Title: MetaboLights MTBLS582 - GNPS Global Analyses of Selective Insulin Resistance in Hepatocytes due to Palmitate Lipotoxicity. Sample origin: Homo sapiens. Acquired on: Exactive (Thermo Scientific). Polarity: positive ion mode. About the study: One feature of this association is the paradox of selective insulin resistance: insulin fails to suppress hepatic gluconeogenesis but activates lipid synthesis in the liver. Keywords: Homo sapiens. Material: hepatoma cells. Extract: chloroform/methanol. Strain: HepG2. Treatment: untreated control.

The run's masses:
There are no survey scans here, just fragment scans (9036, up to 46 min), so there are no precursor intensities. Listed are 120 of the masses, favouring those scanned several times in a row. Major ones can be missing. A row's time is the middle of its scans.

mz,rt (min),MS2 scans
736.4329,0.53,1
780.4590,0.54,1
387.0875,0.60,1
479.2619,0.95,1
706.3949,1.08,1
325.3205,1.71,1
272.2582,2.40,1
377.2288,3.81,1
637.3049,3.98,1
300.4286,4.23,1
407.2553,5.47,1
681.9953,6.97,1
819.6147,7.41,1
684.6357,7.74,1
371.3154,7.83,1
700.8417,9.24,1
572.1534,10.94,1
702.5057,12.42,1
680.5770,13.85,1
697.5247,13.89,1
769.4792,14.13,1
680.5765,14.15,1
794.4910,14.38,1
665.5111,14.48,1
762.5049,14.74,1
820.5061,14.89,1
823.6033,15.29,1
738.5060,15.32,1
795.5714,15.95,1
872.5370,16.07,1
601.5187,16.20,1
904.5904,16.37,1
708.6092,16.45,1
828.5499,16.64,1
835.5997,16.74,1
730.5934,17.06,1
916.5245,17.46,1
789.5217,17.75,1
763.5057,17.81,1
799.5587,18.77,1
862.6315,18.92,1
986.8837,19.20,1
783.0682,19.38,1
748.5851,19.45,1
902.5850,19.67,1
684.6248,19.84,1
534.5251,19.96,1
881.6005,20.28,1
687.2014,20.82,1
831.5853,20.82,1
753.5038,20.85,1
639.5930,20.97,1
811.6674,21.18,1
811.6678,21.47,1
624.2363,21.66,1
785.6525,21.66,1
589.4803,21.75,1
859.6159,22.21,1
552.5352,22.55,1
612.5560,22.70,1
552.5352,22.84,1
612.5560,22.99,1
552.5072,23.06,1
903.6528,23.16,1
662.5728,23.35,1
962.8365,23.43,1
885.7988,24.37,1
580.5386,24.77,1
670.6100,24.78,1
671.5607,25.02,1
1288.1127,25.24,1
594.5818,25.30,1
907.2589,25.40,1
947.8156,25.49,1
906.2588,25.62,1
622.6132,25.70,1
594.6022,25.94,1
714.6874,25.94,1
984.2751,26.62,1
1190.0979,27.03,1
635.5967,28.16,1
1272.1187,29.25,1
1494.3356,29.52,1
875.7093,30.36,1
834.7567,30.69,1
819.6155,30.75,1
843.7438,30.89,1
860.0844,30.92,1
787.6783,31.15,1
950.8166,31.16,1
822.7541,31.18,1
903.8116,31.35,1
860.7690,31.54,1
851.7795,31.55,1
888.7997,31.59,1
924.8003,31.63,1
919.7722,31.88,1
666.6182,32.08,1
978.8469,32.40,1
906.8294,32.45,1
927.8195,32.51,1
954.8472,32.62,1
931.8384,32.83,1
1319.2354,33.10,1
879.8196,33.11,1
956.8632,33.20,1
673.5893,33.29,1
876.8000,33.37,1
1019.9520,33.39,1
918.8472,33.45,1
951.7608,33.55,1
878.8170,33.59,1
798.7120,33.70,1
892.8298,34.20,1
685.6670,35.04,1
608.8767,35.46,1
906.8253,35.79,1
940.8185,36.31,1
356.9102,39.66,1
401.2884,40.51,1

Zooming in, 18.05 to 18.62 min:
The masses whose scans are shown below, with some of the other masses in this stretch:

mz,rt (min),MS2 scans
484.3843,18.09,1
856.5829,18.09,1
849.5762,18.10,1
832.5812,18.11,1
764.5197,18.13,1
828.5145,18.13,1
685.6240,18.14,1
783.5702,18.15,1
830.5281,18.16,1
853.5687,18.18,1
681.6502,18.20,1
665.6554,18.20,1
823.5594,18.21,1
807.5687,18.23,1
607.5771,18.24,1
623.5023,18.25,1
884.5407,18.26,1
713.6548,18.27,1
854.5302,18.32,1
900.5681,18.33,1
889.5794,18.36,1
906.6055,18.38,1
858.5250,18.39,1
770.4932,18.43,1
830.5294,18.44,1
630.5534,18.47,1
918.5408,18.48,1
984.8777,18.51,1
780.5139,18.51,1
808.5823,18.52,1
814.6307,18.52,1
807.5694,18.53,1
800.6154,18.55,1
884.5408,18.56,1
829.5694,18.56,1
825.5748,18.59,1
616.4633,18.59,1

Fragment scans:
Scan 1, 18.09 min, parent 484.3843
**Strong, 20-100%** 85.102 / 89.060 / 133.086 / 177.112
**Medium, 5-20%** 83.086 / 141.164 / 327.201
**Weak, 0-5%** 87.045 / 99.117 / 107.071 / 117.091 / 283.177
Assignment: Tentatively CCCCCCCCCCOCCOCCOCCOCCOCCOCCOCCO or a related isomer (C24H50O8, [M+NH4]+). Estimated probability 0.54.
Annotated peaks:
  83.086 = C6H11+
  85.102 = C6H13+
  89.060 = C4H9O2+
  117.091 = C6H13O2+
  133.086 = C6H13O3+
  141.164 = C10H21+
  177.112 = C8H17O4+

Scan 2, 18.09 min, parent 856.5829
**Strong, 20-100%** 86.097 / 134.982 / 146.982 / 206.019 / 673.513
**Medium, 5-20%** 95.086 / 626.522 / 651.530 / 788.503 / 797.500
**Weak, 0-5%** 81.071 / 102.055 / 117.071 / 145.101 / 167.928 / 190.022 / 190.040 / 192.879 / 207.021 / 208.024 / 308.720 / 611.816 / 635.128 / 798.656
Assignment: By mass alone: 95.086 C7H11+, 86.097 C5H12N+. Often a marker: 86.097 (leucine or isoleucine immonium); isomers are possible. No formula scored well. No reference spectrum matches.

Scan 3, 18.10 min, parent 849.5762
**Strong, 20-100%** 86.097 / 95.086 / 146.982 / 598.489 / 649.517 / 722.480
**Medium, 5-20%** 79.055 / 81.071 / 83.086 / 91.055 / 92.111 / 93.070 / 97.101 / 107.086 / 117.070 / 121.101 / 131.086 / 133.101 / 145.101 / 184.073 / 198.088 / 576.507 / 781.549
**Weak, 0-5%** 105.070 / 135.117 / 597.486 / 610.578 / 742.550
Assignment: By mass alone: 145.101 C11H13+, 133.101 C10H13+, 131.086 C10H11+, 121.101 C9H13+, 117.070 C9H9+, 107.086 C8H11+, 97.101 C7H13+, 95.086 C7H11+, 93.070 C7H9+, 91.055 C7H7+, 86.097 C5H12N+, 83.086 C6H11+, 81.071 C6H9+, 79.055 C6H7+. No formula scored well. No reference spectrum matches.

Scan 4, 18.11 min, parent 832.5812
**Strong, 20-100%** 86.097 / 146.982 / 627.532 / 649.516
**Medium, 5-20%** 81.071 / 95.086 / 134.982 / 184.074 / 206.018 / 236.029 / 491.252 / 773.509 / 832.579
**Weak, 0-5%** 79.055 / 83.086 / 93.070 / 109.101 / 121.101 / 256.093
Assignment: Ion formula C46H84NNaO8P+; adduct and structure open. Estimated probability 0.97.
Annotated peaks:
  81.071 = C6H9+
  86.097 = C5H12N+
  93.070 = C7H9+
  95.086 = C7H11+
  121.101 = C9H13+
  134.982 = CH5NaO4P+
  146.982 = C2H5NaO4P+
  236.029 = C5H12NNaO6P+
  832.579 = C46H84NNaO8P+ precursor

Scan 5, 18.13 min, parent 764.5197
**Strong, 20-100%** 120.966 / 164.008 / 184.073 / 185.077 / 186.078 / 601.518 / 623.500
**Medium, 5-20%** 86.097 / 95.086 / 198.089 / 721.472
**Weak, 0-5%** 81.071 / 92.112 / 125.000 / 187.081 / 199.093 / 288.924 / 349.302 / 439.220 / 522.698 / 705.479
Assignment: Tentative composition C41H76NNaO8P+. Estimated probability 0.58. Likely class: Glycerophospholipids.
Annotated peaks:
  81.071 = C6H9+
  86.097 = C5H12N+
  95.086 = C7H11+
  164.008 = C2H8NNaO4P+
  601.518 = C37H70NaO4+

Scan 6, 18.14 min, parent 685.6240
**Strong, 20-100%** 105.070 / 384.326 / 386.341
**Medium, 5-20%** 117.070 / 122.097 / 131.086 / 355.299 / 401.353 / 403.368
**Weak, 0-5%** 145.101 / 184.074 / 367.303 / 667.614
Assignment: Tentative composition C44H81N2O3+.

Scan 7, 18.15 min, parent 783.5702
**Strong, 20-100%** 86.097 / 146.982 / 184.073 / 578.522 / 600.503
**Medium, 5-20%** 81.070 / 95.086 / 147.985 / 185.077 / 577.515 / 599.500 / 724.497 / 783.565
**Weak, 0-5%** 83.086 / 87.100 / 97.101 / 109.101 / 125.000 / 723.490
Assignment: [M+Na]+ of PC 34:1, C42H82NO8P. The selected precursor is its M+1 isotope peak. Estimated probability 0.90.

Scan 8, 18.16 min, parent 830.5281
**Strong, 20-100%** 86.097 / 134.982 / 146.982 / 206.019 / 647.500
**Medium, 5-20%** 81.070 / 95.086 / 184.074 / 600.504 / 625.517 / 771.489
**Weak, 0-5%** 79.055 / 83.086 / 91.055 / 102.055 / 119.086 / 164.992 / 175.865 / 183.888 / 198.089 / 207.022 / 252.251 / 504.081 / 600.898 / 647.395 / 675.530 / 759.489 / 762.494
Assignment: By mass alone: 95.086 C7H11+, 86.097 C5H12N+, 81.070 C6H9+. No formula scored well. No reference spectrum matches.

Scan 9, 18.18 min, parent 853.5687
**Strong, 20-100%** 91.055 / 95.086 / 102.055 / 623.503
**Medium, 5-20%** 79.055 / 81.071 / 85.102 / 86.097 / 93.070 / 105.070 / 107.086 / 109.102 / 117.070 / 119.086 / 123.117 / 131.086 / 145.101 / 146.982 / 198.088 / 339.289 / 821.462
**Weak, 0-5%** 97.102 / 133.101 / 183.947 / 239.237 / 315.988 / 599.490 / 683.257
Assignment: By mass alone: 131.086 C10H11+, 123.117 C9H15+, 119.086 C9H11+, 117.070 C9H9+, 109.102 C8H13+, 107.086 C8H11+, 105.070 C8H9+, 102.055 C4H8NO2+, 95.086 C7H11+, 93.070 C7H9+, 91.055 C7H7+, 86.097 C5H12N+, 85.102 C6H13+, 81.071 C6H9+, 79.055 C6H7+. Often a marker: 91.055 (benzyl or tropylium); isomers are possible. No formula scored well. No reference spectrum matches.

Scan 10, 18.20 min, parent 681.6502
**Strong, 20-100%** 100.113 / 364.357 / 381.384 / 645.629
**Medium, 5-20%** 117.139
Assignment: Ion formula C42H85N2O4+; adduct and structure open.

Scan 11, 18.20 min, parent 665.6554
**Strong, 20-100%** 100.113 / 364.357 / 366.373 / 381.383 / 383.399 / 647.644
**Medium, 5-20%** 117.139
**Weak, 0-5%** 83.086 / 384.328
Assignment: Likely formula C42H84N2O3 ([M+H]+, ion C42H85N2O3+).

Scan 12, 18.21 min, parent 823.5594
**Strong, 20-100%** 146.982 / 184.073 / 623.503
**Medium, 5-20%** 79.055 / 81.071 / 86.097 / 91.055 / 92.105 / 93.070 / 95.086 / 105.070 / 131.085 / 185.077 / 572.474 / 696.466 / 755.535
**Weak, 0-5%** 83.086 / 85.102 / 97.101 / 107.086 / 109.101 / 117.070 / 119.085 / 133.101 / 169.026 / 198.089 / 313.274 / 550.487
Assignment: By mass alone: 105.070 C8H9+, 95.086 C7H11+, 93.070 C7H9+, 91.055 C7H7+, 86.097 C5H12N+, 81.071 C6H9+, 79.055 C6H7+. No formula scored well. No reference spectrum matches.

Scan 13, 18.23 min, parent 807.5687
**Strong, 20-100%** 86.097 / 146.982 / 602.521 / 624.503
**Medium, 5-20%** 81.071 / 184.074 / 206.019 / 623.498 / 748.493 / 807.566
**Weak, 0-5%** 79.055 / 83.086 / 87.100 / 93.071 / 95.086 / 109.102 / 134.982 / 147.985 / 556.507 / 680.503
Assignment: Tentatively the lipid PC O-36:4;O (C44H82NO8P, [M+Na]+). The selected precursor is its M+1 isotope peak. Estimated probability 0.53.

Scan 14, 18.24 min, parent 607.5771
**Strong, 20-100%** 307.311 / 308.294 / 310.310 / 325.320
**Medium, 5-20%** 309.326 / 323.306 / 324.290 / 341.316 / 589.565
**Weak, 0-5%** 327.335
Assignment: Likely formula C38H74N2O3 ([M+H]+, ion C38H75N2O3+).

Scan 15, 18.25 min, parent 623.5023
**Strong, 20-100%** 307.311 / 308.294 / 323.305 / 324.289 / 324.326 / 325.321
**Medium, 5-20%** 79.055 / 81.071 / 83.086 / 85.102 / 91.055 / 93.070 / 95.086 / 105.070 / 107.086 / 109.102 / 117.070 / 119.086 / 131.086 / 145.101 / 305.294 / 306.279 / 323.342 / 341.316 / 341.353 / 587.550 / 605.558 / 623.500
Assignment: By mass alone: 131.086 C10H11+, 119.086 C9H11+, 117.070 C9H9+, 109.102 C8H13+, 107.086 C8H11+, 105.070 C8H9+, 95.086 C7H11+, 93.070 C7H9+, 91.055 C7H7+, 85.102 C6H13+, 83.086 C6H11+, 81.071 C6H9+, 79.055 C6H7+. Often a marker: 91.055 (benzyl or tropylium); isomers are possible. No formula scored well. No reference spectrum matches.

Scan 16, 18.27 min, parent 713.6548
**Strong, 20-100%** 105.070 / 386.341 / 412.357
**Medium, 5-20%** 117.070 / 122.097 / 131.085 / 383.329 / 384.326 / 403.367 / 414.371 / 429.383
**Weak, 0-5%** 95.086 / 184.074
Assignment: By mass alone: 122.097 C8H12N+, 117.070 C9H9+, 105.070 C8H9+. No formula scored well. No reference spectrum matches.

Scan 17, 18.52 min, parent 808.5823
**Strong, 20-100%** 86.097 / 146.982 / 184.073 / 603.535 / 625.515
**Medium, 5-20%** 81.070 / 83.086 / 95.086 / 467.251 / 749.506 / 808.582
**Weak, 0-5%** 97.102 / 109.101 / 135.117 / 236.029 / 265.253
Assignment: Likely formula C44H84NO8P ([M+Na]+, ion C44H84NNaO8P+). Estimated probability 0.72. Likely class: Glycerophospholipids.
Annotated peaks:
  81.070 = C6H9+
  83.086 = C6H11+
  86.097 = C5H12N+
  95.086 = C7H11+
  109.101 = C8H13+
  146.982 = C2H5NaO4P+
  265.253 = C18H33O+
  808.582 = C44H84NNaO8P+ precursor

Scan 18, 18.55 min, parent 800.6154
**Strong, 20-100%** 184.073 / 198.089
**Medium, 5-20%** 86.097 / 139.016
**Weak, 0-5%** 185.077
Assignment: Tentatively CCCCCCCCC=CCCCCCCCC(=O)OCC(COP(=O)(OC)OCC[N+](C)(C)C)OC(=O)CCCCCCCC=CCCCCCCCC or a related isomer (C45H87NO8P, [M]+). Estimated probability 0.59. Likely class: Glycerophospholipids.
Annotated peaks:
  86.097 = C5H12N+
  139.016 = C3H8O4P+
  184.073 = C5H15NO4P+
  198.089 = C6H17NO4P+

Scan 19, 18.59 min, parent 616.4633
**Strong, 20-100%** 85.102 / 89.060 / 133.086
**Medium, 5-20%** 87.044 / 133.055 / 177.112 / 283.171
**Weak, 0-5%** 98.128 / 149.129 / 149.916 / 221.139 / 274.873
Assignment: Tentatively CCCCCCCCCCOCCOCCOCCOCCOCCOCCOCCOCCOCCOCCO or a related isomer (C30H62O11, [M+NH4]+). Estimated probability 0.52.
Annotated peaks:
  85.102 = C6H13+
  87.044 = C4H7O2+
  89.060 = C4H9O2+
  133.086 = C6H13O3+
  177.112 = C8H17O4+
  221.139 = C10H21O5+
  283.171 = C19H23O2+
Structure candidates for C30H62O11 [M+NH4]+, most likely first:
  CCCCCCCCCCOCCOCCOCCOCCOCCOCCOCCOCCOCCOCCO 0.36
  none of these 0.64

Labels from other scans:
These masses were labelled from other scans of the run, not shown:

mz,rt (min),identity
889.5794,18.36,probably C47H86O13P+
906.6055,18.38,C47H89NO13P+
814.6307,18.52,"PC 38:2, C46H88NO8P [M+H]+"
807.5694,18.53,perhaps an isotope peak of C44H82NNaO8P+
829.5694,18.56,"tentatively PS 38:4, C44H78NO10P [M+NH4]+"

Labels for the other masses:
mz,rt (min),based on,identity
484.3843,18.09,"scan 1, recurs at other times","tentatively CCCCCCCCCCOCCOCCOCCOCCOCCOCCOCCO or an isomer, C24H50O8 [M+NH4]+, usually a lab contaminant (perhaps background, or a peak's tail)"
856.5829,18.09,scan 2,unknown
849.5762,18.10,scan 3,unknown
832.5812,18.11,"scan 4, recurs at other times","C46H84NNaO8P+ (perhaps background, or a peak's tail)"
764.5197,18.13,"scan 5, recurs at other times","tentatively C41H76NNaO8P+ (perhaps background, or a peak's tail)"
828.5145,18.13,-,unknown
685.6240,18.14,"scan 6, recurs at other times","tentatively C44H81N2O3+ (perhaps background, or a peak's tail)"
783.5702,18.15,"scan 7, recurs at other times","perhaps an isotope peak of C42H82NNaO8P+ (perhaps background, or a peak's tail)"
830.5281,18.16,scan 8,unknown
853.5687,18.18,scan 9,unknown
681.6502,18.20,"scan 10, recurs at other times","probably C42H85N2O4+ (perhaps background, or a peak's tail)"
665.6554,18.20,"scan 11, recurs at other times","probably C42H84N2O3 [M+H]+ (perhaps background, or a peak's tail)"
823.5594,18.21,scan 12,unknown
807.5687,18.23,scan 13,perhaps an isotope peak of C44H82NNaO8P+
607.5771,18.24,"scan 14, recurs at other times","probably C38H74N2O3 [M+H]+ (perhaps background, or a peak's tail)"
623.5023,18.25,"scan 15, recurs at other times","unknown (perhaps background, or a peak's tail)"
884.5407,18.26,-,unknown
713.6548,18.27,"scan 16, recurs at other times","unknown (perhaps background, or a peak's tail)"
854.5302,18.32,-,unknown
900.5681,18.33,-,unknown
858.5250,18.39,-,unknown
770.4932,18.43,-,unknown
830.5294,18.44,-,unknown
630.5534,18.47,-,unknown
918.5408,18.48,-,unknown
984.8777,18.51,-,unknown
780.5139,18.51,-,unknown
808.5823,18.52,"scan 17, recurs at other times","probably C44H84NO8P [M+Na]+ (perhaps background, or a peak's tail)"
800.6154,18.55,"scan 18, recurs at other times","tentatively CCCCCCCCC=CCCCCCCCC(=O)OCC(COP(=O)(OC)OCC[N+](C)(C)C)OC(=O)CCCCCCCC=CCCCCCCCC or an isomer, C45H87NO8P [M]+ (perhaps background, or a peak's tail)"
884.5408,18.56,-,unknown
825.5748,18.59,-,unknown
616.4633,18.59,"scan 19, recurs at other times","tentatively CCCCCCCCCCOCCOCCOCCOCCOCCOCCOCCOCCOCCOCCO or an isomer, C30H62O11 [M+NH4]+, usually a lab contaminant (perhaps background, or a peak's tail)"